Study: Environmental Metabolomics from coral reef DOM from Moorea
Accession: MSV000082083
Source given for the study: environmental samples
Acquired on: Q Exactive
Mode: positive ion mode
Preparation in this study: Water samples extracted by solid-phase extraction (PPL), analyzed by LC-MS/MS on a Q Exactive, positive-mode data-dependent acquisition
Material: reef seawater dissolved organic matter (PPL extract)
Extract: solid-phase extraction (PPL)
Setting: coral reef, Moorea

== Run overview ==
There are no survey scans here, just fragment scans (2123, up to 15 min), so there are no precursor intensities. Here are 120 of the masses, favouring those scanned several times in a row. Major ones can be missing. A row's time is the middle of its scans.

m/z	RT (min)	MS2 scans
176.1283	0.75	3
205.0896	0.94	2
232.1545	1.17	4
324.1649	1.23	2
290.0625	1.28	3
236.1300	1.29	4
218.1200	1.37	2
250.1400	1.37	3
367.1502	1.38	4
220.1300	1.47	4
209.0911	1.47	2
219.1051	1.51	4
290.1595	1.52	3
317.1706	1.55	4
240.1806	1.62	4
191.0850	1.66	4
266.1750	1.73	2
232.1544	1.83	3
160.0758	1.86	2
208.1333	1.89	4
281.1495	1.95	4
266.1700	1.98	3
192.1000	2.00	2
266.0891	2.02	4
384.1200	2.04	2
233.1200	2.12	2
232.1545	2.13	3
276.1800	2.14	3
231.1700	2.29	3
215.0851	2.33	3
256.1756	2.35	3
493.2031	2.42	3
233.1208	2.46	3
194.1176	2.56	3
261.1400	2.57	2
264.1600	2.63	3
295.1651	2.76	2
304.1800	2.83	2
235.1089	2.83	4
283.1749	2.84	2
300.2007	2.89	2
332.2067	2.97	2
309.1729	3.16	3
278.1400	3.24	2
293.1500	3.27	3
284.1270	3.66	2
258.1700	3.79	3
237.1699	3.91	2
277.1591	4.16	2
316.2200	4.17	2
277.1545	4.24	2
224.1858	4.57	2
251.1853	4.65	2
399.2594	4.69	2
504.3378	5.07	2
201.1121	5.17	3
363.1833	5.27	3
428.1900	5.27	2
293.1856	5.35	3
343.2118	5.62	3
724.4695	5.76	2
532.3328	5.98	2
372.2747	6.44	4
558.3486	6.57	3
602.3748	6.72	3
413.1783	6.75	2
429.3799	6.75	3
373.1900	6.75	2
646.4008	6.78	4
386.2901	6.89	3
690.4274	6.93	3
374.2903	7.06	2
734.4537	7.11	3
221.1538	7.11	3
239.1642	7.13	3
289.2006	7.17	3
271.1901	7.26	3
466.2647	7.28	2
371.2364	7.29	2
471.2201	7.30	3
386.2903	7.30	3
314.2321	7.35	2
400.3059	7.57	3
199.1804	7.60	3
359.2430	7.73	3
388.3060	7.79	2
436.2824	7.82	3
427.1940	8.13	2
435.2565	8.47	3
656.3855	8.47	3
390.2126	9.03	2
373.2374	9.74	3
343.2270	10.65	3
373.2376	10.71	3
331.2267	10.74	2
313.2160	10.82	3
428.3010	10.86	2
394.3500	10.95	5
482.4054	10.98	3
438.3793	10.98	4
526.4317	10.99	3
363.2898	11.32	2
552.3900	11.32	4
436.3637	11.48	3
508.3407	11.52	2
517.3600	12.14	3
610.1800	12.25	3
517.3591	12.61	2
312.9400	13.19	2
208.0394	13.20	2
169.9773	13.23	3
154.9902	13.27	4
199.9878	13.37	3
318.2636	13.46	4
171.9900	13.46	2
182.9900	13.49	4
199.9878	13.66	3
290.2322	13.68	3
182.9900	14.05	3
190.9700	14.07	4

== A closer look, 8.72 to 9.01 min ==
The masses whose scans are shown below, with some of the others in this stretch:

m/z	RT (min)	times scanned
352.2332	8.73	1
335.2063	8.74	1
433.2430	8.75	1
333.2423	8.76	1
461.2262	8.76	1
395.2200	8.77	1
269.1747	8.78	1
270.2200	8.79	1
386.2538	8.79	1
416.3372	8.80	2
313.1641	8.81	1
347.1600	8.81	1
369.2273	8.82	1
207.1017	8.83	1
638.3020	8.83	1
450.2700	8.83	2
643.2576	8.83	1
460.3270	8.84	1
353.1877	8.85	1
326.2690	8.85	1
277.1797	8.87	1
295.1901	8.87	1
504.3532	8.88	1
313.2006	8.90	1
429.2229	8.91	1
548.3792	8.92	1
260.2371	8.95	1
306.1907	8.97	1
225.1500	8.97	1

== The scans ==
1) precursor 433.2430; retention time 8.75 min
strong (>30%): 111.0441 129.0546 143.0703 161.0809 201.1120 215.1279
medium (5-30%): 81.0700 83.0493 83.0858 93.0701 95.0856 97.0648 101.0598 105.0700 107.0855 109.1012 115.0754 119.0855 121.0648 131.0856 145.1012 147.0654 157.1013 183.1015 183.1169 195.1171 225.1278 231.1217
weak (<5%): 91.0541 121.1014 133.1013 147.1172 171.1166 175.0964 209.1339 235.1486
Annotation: Ion C21H37O9+, likely [M+H]+ of C21H36O9; structure open.
Annotated peaks:
- m/z 81.0700 C6H9+
- m/z 83.0493 C5H7O+
- m/z 83.0858 C6H11+
- m/z 91.0541 C7H7+
- m/z 93.0701 C7H9+
- m/z 95.0856 C7H11+
- m/z 97.0648 C6H9O+
- m/z 101.0598 C5H9O2+
- m/z 105.0700 C8H9+
- m/z 107.0855 C8H11+
- m/z 109.1012 C8H13+
- m/z 111.0441 C6H7O2+
- m/z 115.0754 C6H11O2+
- m/z 119.0855 C9H11+
- m/z 121.0648 C8H9O+
- m/z 121.1014 C9H13+
- m/z 129.0546 C6H9O3+
- m/z 131.0856 C10H11+
- m/z 133.1013 C10H13+
- m/z 143.0703 C7H11O3+
- m/z 145.1012 C11H13+
- m/z 147.0654 C6H11O4+
- m/z 147.1172 C11H15+
- m/z 157.1013 C12H13+
- m/z 161.0809 C7H13O4+
- m/z 171.1166 C13H15+
- m/z 175.0964 C8H15O4+
- m/z 183.1015 C10H15O3+
- m/z 183.1169 C14H15+
- m/z 195.1171 C15H15+
- m/z 201.1120 C10H17O4+
- m/z 215.1279 C11H19O4+
- m/z 225.1278 C16H17O+
- m/z 231.1217 C11H19O5+
- m/z 235.1486 C18H19+

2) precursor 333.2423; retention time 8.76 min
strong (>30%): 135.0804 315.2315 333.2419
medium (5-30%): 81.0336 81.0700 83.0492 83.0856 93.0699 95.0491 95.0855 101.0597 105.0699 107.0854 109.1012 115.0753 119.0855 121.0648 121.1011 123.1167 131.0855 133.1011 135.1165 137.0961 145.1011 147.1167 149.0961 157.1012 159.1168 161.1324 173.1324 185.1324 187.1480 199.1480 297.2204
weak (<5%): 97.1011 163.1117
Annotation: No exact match. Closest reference: 5-(1,2,4a,5-tetramethyl-7-oxo-3,4,8,8a-tetrahydro-2H-naphthalen-1-yl)-3-methylpentanoic acid, CC1=CC(=O)CC2C1(C)CCC(C)C2(C)CCC(C)CC(=O)O ([M+H]+ 321.2424), shifted by +12.0000 (+C). So [M+H]+ of C21H32O3. The link is tentative.
Annotated peaks:
- m/z 81.0700 C6H9+
- m/z 83.0492 C5H7O+
- m/z 83.0856 C6H11+
- m/z 93.0699 C7H9+
- m/z 95.0491 C6H7O+
- m/z 95.0855 C7H11+
- m/z 97.1011 C7H13+
- m/z 105.0699 C8H9+
- m/z 107.0854 C8H11+
- m/z 109.1012 C8H13+
- m/z 119.0855 C9H11+
- m/z 121.0648 C8H9O+
- m/z 121.1011 C9H13+
- m/z 123.1167 C9H15+
- m/z 131.0855 C10H11+
- m/z 133.1011 C10H13+
- m/z 135.0804 C9H11O+
- m/z 135.1165 C10H15+
- m/z 137.0961 C9H13O+
- m/z 145.1011 C11H13+
- m/z 147.1167 C11H15+
- m/z 149.0961 C10H13O+
- m/z 157.1012 C12H13+
- m/z 159.1168 C12H15+
- m/z 161.1324 C12H17+
- m/z 163.1117 C11H15O+
- m/z 173.1324 C13H17+
- m/z 185.1324 C14H17+
- m/z 187.1480 C14H19+
- m/z 199.1480 C15H19+
- m/z 297.2204 C21H29O+ loss of 2 H2O
- m/z 315.2315 C21H31O2+ loss of H2O
- m/z 333.2419 C21H33O3+ (precursor)

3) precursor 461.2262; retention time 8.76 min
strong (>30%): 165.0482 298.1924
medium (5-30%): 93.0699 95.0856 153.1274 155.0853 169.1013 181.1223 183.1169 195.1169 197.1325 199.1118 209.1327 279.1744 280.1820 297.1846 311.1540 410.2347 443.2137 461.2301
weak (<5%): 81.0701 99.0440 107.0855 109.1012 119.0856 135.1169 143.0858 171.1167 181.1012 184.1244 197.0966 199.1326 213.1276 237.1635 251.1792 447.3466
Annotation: Formula candidates: C28H33N2O2S+ 0.51. The first would be C28H32N2O2S as [M+H]+. If C28H33N2O2S+: peaks explained: 443.2137 C28H31N2OS+, 311.1540 C22H19N2+, 297.1846 C20H25O2+, 279.1744 C20H23O+, 199.1118 C14H15O+, 197.1325 C15H17+, 197.0966 C14H13O+, 183.1169 C14H15+, 181.1223 C11H17O2+, 169.1013 C13H13+, 165.0482 C8H9N2S+, 155.0853 C12H11+, 153.1274 C10H17O+, 143.0858 C11H11+, 135.1169 C10H15+, 109.1012 C8H13+, 107.0855 C8H11+, 95.0856 C7H11+, 93.0699 C7H9+, 81.0701 C6H9+.

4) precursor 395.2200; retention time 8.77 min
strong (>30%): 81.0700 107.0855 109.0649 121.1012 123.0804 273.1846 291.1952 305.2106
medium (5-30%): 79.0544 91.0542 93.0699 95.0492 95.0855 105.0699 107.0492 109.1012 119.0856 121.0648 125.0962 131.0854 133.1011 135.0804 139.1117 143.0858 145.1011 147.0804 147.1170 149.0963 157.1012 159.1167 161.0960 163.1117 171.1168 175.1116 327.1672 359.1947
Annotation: Formula candidates: C25H31O4+ 0.29. Small ions: 171.1168 C13H15+, 163.1117 C11H15O+, 159.1167 C12H15+, 157.1012 C12H13+, 149.0963 C10H13O+, 147.1170 C11H15+, 145.1011 C11H13+, 143.0858 C11H11+, 139.1117 C9H15O+, 135.0804 C9H11O+, 133.1011 C10H13+, 131.0854 C10H11+, 125.0962 C8H13O+, 123.0804 C8H11O+, 121.1012 C9H13+, 121.0648 C8H9O+, 119.0856 C9H11+, 109.1012 C8H13+, 109.0649 C7H9O+, 107.0855 C8H11+, 107.0492 C7H7O+, 105.0699 C8H9+, 95.0855 C7H11+, 95.0492 C6H7O+, 93.0699 C7H9+, 91.0542 C7H7+, 81.0700 C6H9+, 79.0544 C6H7+.

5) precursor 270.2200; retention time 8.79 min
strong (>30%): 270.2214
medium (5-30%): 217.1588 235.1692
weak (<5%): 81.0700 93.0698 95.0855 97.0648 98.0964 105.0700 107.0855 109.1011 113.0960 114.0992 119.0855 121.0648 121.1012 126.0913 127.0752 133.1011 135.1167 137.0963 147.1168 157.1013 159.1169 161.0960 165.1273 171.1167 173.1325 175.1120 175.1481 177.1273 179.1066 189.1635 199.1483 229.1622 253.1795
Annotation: Small ions: 173.1325 C13H17+, 159.1169 C12H15+, 157.1013 C12H13+, 147.1168 C11H15+, 135.1167 C10H15+, 133.1011 C10H13+, 121.1012 C9H13+, 119.0855 C9H11+, 109.1011 C8H13+, 107.0855 C8H11+, 98.0964 C6H12N+, 95.0855 C7H11+, 81.0700 C6H9+.

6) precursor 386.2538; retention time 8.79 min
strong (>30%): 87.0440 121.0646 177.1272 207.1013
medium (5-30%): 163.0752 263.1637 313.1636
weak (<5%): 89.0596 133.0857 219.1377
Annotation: Composition C20H36NO6+; not identified further. Likely class: Benzene and substituted derivatives.
Annotated peaks:
- m/z 87.0440 C4H7O2+
- m/z 121.0646 C8H9O+
- m/z 133.0857 C6H13O3+
- m/z 163.0752 C10H11O2+
- m/z 177.1272 C12H17O+
- m/z 207.1013 C12H15O3+
- m/z 313.1636 C16H25O6+ loss of C4H11N

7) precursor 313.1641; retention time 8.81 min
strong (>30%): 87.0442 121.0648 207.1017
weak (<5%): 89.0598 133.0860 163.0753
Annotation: Ion C16H25O6+, likely [M+H]+ of C16H24O6; structure open.
Annotated peaks:
- m/z 87.0442 C4H7O2+
- m/z 121.0648 C8H9O+
- m/z 207.1017 C12H15O3+
Possible structures for C16H24O6 [M+H]+ (probability):
- 0.16 COc1ccc(CCC(=O)OCCOCCOCCO)cc1 (in silico)
- 0.84 none of these

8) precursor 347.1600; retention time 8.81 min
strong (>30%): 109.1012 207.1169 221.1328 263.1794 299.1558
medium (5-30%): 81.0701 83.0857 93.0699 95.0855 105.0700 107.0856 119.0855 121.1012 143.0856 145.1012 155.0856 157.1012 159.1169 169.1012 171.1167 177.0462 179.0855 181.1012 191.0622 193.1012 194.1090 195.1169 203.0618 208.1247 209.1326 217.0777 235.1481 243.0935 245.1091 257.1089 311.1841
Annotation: Best ion formula, uncertain: C18H23N2O5+. This ion alone may not settle the call.
Annotated peaks:
- m/z 81.0701 C6H9+
- m/z 83.0857 C6H11+
- m/z 93.0699 C7H9+
- m/z 95.0855 C7H11+
- m/z 105.0700 C8H9+
- m/z 107.0856 C8H11+
- m/z 109.1012 C8H13+
- m/z 119.0855 C9H11+
- m/z 121.1012 C9H13+
- m/z 143.0856 C11H11+
- m/z 145.1012 C11H13+
- m/z 155.0856 C12H11+
- m/z 157.1012 C12H13+
- m/z 159.1169 C12H15+
- m/z 169.1012 C13H13+
- m/z 171.1167 C13H15+
- m/z 179.0855 C14H11+
- m/z 181.1012 C14H13+
- m/z 193.1012 C15H13+
- m/z 195.1169 C15H15+
- m/z 207.1169 C16H15+
- m/z 209.1326 C16H17+
- m/z 221.1328 C17H17+

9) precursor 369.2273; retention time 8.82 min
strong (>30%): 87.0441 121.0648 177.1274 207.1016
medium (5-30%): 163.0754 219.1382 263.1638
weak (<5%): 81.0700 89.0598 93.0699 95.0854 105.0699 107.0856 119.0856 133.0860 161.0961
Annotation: Likely Cc1cc(CCC(=O)OCCOCCOCCO)cc(C(C)(C)C)c1O (C20H32O6, [M+H]+). Likely class: Benzene and substituted derivatives.
Annotated peaks:
- m/z 87.0441 C4H7O2+
- m/z 89.0598 C4H9O2+
- m/z 121.0648 C8H9O+
- m/z 133.0860 C6H13O3+
- m/z 163.0754 C10H11O2+
- m/z 177.1274 C12H17O+
- m/z 207.1016 C12H15O3+
- m/z 219.1382 C14H19O2+
- m/z 263.1638 C16H23O3+
Possible structures for C20H32O6 [M+H]+ (probability):
- 0.71 Cc1cc(CCC(=O)OCCOCCOCCO)cc(C(C)(C)C)c1O
- 0.29 none of these

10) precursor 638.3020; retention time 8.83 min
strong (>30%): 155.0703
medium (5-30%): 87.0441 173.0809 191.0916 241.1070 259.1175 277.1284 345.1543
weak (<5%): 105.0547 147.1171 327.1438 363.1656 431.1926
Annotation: Likely CC(O)CC(=O)OC(C)CC(=O)OC(C)CC(=O)OC(C)CC(=O)OC(C)CC(=O)OC(C)CC(=O)OC(C)CC(=O)O (C28H44O15, [M+NH4]+). Likely class: Carboxylic acids and derivatives.
Annotated peaks:
- m/z 87.0441 C4H7O2+
- m/z 155.0703 C8H11O3+
- m/z 173.0809 C8H13O4+
- m/z 191.0916 C8H15O5+
- m/z 241.1070 C12H17O5+
- m/z 259.1175 C12H19O6+
- m/z 277.1284 C12H21O7+
- m/z 345.1543 C16H25O8+
- m/z 363.1656 C16H27O9+
Possible structures for C28H44O15 [M+NH4]+ (probability):
- 0.75 CC(O)CC(=O)OC(C)CC(=O)OC(C)CC(=O)OC(C)CC(=O)OC(C)CC(=O)OC(C)CC(=O)OC(C)CC(=O)O
- 0.25 none of these

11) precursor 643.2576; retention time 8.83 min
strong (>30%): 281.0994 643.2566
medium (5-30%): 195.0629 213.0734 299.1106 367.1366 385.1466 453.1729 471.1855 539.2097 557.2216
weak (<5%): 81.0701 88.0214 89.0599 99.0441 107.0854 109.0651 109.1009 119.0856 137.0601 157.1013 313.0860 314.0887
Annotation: Elutes with scan 10, and the two masses fit one molecule, C28H44O15, as [M+NH4]+ there and [M+Na]+ here. Likely CC(O)CC(=O)OC(C)CC(=O)OC(C)CC(=O)OC(C)CC(=O)OC(C)CC(=O)OC(C)CC(=O)OC(C)CC(=O)O (C28H44O15, [M+Na]+).
Annotated peaks:
- m/z 81.0701 C6H9+
- m/z 89.0599 C4H9O2+
- m/z 99.0441 C5H7O2+
- m/z 195.0629 C8H12NaO4+
- m/z 213.0734 C8H14NaO5+
- m/z 281.0994 C12H18NaO6+
- m/z 299.1106 C12H20NaO7+
- m/z 313.0860 C21H13O3+
- m/z 367.1366 C16H24NaO8+
- m/z 385.1466 C16H26NaO9+
- m/z 453.1729 C20H30NaO10+
- m/z 539.2097 C24H36NaO12+
- m/z 643.2566 C28H44NaO15+ (precursor)
Possible structures for C28H44O15 [M+Na]+ (probability):
- 0.78 CC(O)CC(=O)OC(C)CC(=O)OC(C)CC(=O)OC(C)CC(=O)OC(C)CC(=O)OC(C)CC(=O)OC(C)CC(=O)O
- 0.22 none of these

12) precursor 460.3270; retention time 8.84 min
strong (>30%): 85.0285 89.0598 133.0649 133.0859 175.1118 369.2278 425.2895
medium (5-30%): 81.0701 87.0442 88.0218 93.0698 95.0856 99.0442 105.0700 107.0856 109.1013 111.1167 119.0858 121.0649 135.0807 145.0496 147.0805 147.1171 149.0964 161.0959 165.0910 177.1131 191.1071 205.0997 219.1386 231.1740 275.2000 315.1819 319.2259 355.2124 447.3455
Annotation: Ion C24H46NO7+, likely [M+NH4]+ of C24H42O7; structure open.
Annotated peaks:
- m/z 81.0701 C6H9+
- m/z 85.0285 C4H5O2+
- m/z 87.0442 C4H7O2+
- m/z 93.0698 C7H9+
- m/z 95.0856 C7H11+
- m/z 99.0442 C5H7O2+
- m/z 105.0700 C8H9+
- m/z 107.0856 C8H11+
- m/z 109.1013 C8H13+
- m/z 111.1167 C8H15+
- m/z 119.0858 C9H11+
- m/z 121.0649 C8H9O+
- m/z 133.0649 C9H9O+
- m/z 135.0807 C9H11O+
- m/z 145.0496 C6H9O4+
- m/z 147.0805 C10H11O+
- m/z 147.1171 C11H15+
- m/z 149.0964 C10H13O+
- m/z 161.0959 C11H13O+
- m/z 165.0910 C10H13O2+
- m/z 175.1118 C12H15O+
- m/z 191.1071 C12H15O2+
- m/z 219.1386 C14H19O2+
- m/z 231.1740 C16H23O+
- m/z 425.2895 C24H41O6+ loss of H2O + NH3

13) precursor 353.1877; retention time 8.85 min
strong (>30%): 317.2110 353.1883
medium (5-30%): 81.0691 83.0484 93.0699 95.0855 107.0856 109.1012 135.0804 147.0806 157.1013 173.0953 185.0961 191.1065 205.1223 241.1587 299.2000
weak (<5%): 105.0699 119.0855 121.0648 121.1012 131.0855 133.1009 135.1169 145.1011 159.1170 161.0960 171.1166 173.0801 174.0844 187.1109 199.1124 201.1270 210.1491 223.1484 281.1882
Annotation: Ion C20H30ClO3+, likely [M+H]+ of C20H29ClO3; structure open.
Annotated peaks:
- m/z 81.0691 C6H9+
- m/z 83.0484 C5H7O+
- m/z 93.0699 C7H9+
- m/z 95.0855 C7H11+
- m/z 105.0699 C8H9+
- m/z 107.0856 C8H11+
- m/z 109.1012 C8H13+
- m/z 119.0855 C9H11+
- m/z 133.1009 C10H13+
- m/z 135.0804 C9H11O+
- m/z 147.0806 C10H11O+
- m/z 157.1013 C12H13+
- m/z 161.0960 C11H13O+
- m/z 173.0953 C12H13O+
- m/z 185.0961 C13H13O+
- m/z 191.1065 C12H15O2+
- m/z 205.1223 C13H17O2+
- m/z 223.1484 C17H19+
- m/z 241.1587 C17H21O+
- m/z 299.2000 C20H27O2+
- m/z 317.2110 C20H29O3+ loss of HCl
- m/z 353.1883 C20H30ClO3+ (precursor)
Possible structures for C20H29ClO3 [M+H]+ (probability):
- 0.38 chlorodihydroxyandrostenone, CC1(O)CCC2C3CCC4=CC(=O)CCC4(C)C3(Cl)C(O)CC21C
- 0.05 C=C(C)CCCC1(C)C(Cl)CC(O)C2(C)C(C=O)C(C=O)=CCC12
- 0.57 none of these

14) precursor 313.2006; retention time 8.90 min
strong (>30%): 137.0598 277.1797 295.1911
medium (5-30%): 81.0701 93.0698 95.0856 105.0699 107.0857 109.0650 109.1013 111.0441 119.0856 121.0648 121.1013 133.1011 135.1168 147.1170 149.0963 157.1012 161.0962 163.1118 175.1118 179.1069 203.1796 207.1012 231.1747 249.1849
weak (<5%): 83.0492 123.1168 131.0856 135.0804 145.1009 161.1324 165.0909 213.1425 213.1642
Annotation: Composition C17H29O5+; not identified further.
Annotated peaks:
- m/z 81.0701 C6H9+
- m/z 83.0492 C5H7O+
- m/z 93.0698 C7H9+
- m/z 95.0856 C7H11+
- m/z 105.0699 C8H9+
- m/z 107.0857 C8H11+
- m/z 109.0650 C7H9O+
- m/z 109.1013 C8H13+
- m/z 111.0441 C6H7O2+
- m/z 119.0856 C9H11+
- m/z 121.0648 C8H9O+
- m/z 121.1013 C9H13+
- m/z 123.1168 C9H15+
- m/z 131.0856 C10H11+
- m/z 133.1011 C10H13+
- m/z 135.0804 C9H11O+
- m/z 135.1168 C10H15+
- m/z 137.0598 C8H9O2+
- m/z 145.1009 C11H13+
- m/z 147.1170 C11H15+
- m/z 149.0963 C10H13O+
- m/z 157.1012 C12H13+
- m/z 161.0962 C11H13O+
- m/z 161.1324 C12H17+
- m/z 163.1118 C11H15O+
- m/z 165.0909 C10H13O2+
- m/z 179.1069 C11H15O2+
- m/z 203.1796 C15H23+
- m/z 213.1642 C16H21+
- m/z 231.1747 C16H23O+
- m/z 249.1849 C16H25O2+ loss of CH2O2 + H2O
- m/z 277.1797 C17H25O3+ loss of 2 H2O
- m/z 295.1911 C17H27O4+ loss of H2O

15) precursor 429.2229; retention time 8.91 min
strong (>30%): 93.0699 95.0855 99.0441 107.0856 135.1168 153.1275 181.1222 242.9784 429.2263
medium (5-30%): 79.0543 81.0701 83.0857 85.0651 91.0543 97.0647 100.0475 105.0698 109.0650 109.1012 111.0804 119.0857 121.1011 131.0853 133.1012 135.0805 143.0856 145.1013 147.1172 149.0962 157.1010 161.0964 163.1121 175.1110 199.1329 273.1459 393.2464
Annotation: Formula candidates: C20H33N2O8+ 0.49. Neutral losses: HCl to 393.2464. Small ions: 163.1121 C11H15O+, 157.1010 C12H13+, 153.1275 C10H17O+, 149.0962 C10H13O+, 147.1172 C11H15+, 145.1013 C11H13+, 143.0856 C11H11+, 135.1168 C10H15+, 135.0805 C9H11O+, 133.1012 C10H13+, 131.0853 C10H11+, 121.1011 C9H13+, 119.0857 C9H11+, 111.0804 C7H11O+, 109.1012 C8H13+, 109.0650 C7H9O+, 107.0856 C8H11+, 105.0698 C8H9+, 99.0441 C5H7O2+, 97.0647 C6H9O+, 95.0855 C7H11+, 93.0699 C7H9+, 91.0543 C7H7+, 85.0651 C5H9O+, 83.0857 C6H11+, 81.0701 C6H9+, 79.0543 C6H7+.

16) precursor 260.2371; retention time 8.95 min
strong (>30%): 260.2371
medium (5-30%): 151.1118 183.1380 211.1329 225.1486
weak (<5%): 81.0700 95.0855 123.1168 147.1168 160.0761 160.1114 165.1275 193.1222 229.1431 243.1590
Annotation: Best ion formula, uncertain: C18H30N+. This ion alone may not settle the call.

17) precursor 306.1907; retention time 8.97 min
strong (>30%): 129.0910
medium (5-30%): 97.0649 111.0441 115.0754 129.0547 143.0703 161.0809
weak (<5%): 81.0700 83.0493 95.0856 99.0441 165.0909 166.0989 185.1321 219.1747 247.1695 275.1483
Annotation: Ion C14H28NO6+, likely [M+NH4]+ of C14H24O6; structure open.
Annotated peaks:
- m/z 97.0649 C6H9O+
- m/z 99.0441 C5H7O2+
- m/z 111.0441 C6H7O2+
- m/z 115.0754 C6H11O2+
- m/z 129.0547 C6H9O3+
- m/z 129.0910 C7H13O2+
- m/z 143.0703 C7H11O3+
- m/z 161.0809 C7H13O4+
Possible structures for C14H24O6 [M+NH4]+ (probability):
- 0.12 6-O-(6-methoxy-6-oxohexyl) 1-O-methyl hexanedioate, COC(=O)CCCCCOC(=O)CCCCC(=O)OC
- 0.88 none of these

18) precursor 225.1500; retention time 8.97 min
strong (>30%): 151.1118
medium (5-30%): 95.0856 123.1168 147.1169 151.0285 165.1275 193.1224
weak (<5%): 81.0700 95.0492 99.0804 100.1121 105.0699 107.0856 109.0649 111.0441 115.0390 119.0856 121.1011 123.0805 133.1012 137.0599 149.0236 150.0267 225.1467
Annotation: Small ions: 165.1275 C11H17O+, 151.1118 C10H15O+, 147.1169 C11H15+, 123.1168 C9H15+, 95.0856 C7H11+.

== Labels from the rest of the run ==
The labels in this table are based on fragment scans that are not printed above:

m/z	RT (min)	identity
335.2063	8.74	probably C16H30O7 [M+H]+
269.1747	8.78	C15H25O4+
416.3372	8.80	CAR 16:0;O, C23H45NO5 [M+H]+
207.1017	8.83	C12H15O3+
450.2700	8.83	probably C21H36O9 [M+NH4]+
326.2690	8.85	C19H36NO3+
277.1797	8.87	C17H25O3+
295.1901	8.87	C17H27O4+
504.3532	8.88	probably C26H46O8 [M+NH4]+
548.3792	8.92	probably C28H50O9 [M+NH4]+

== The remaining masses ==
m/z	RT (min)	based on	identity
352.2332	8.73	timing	probably [M+NH4]+ of the molecule that gives 335.2063 (C16H30O7)
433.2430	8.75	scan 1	probably C21H36O9 [M+H]+
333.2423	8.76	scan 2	probably C21H32O3 [M+H]+
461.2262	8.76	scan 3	no label
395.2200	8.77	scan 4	no label
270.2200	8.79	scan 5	no label
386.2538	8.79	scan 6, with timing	probably [M+NH4]+ of the molecule that gives 369.2273 (likely Cc1cc(CCC(=O)OCCOCCOCCO)cc(C(C)(C)C)c1O), usually a lab contaminant
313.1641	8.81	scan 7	probably C16H24O6 [M+H]+
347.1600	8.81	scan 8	tentatively C18H23N2O5+
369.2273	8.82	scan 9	likely Cc1cc(CCC(=O)OCCOCCOCCO)cc(C(C)(C)C)c1O, C20H32O6 [M+H]+, usually a lab contaminant
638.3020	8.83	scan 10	likely CC(O)CC(=O)OC(C)CC(=O)OC(C)CC(=O)OC(C)CC(=O)OC(C)CC(=O)OC(C)CC(=O)OC(C)CC(=O)O, C28H44O15 [M+NH4]+, usually a lab contaminant
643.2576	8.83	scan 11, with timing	probably [M+Na]+ of the molecule that gives 638.3020 (C28H44O15), usually a lab contaminant
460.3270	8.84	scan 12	probably C24H42O7 [M+NH4]+
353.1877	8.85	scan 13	probably C20H29ClO3 [M+H]+
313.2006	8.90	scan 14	C17H29O5+
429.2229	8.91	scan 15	no label
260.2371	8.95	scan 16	tentatively C18H30N+
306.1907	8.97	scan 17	probably C14H24O6 [M+NH4]+
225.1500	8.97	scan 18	no label

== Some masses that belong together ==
- At 8.74 min, 2 masses probably come from one molecule, C16H30O7: 335.2063 [M+H]+ and 352.2332 [M+NH4]+.
- At 8.82 min, 2 masses probably come from one molecule, likely Cc1cc(CCC(=O)OCCOCCOCCO)cc(C(C)(C)C)c1O (C20H32O6), usually a lab contaminant: 369.2273 [M+H]+ and 386.2538 [M+NH4]+.
- At 8.83 min, 2 masses probably come from one molecule, likely CC(O)CC(=O)OC(C)CC(=O)OC(C)CC(=O)OC(C)CC(=O)OC(C)CC(=O)OC(C)CC(=O)OC(C)CC(=O)O (C28H44O15), usually a lab contaminant: 638.3020 [M+NH4]+ and 643.2576 [M+Na]+.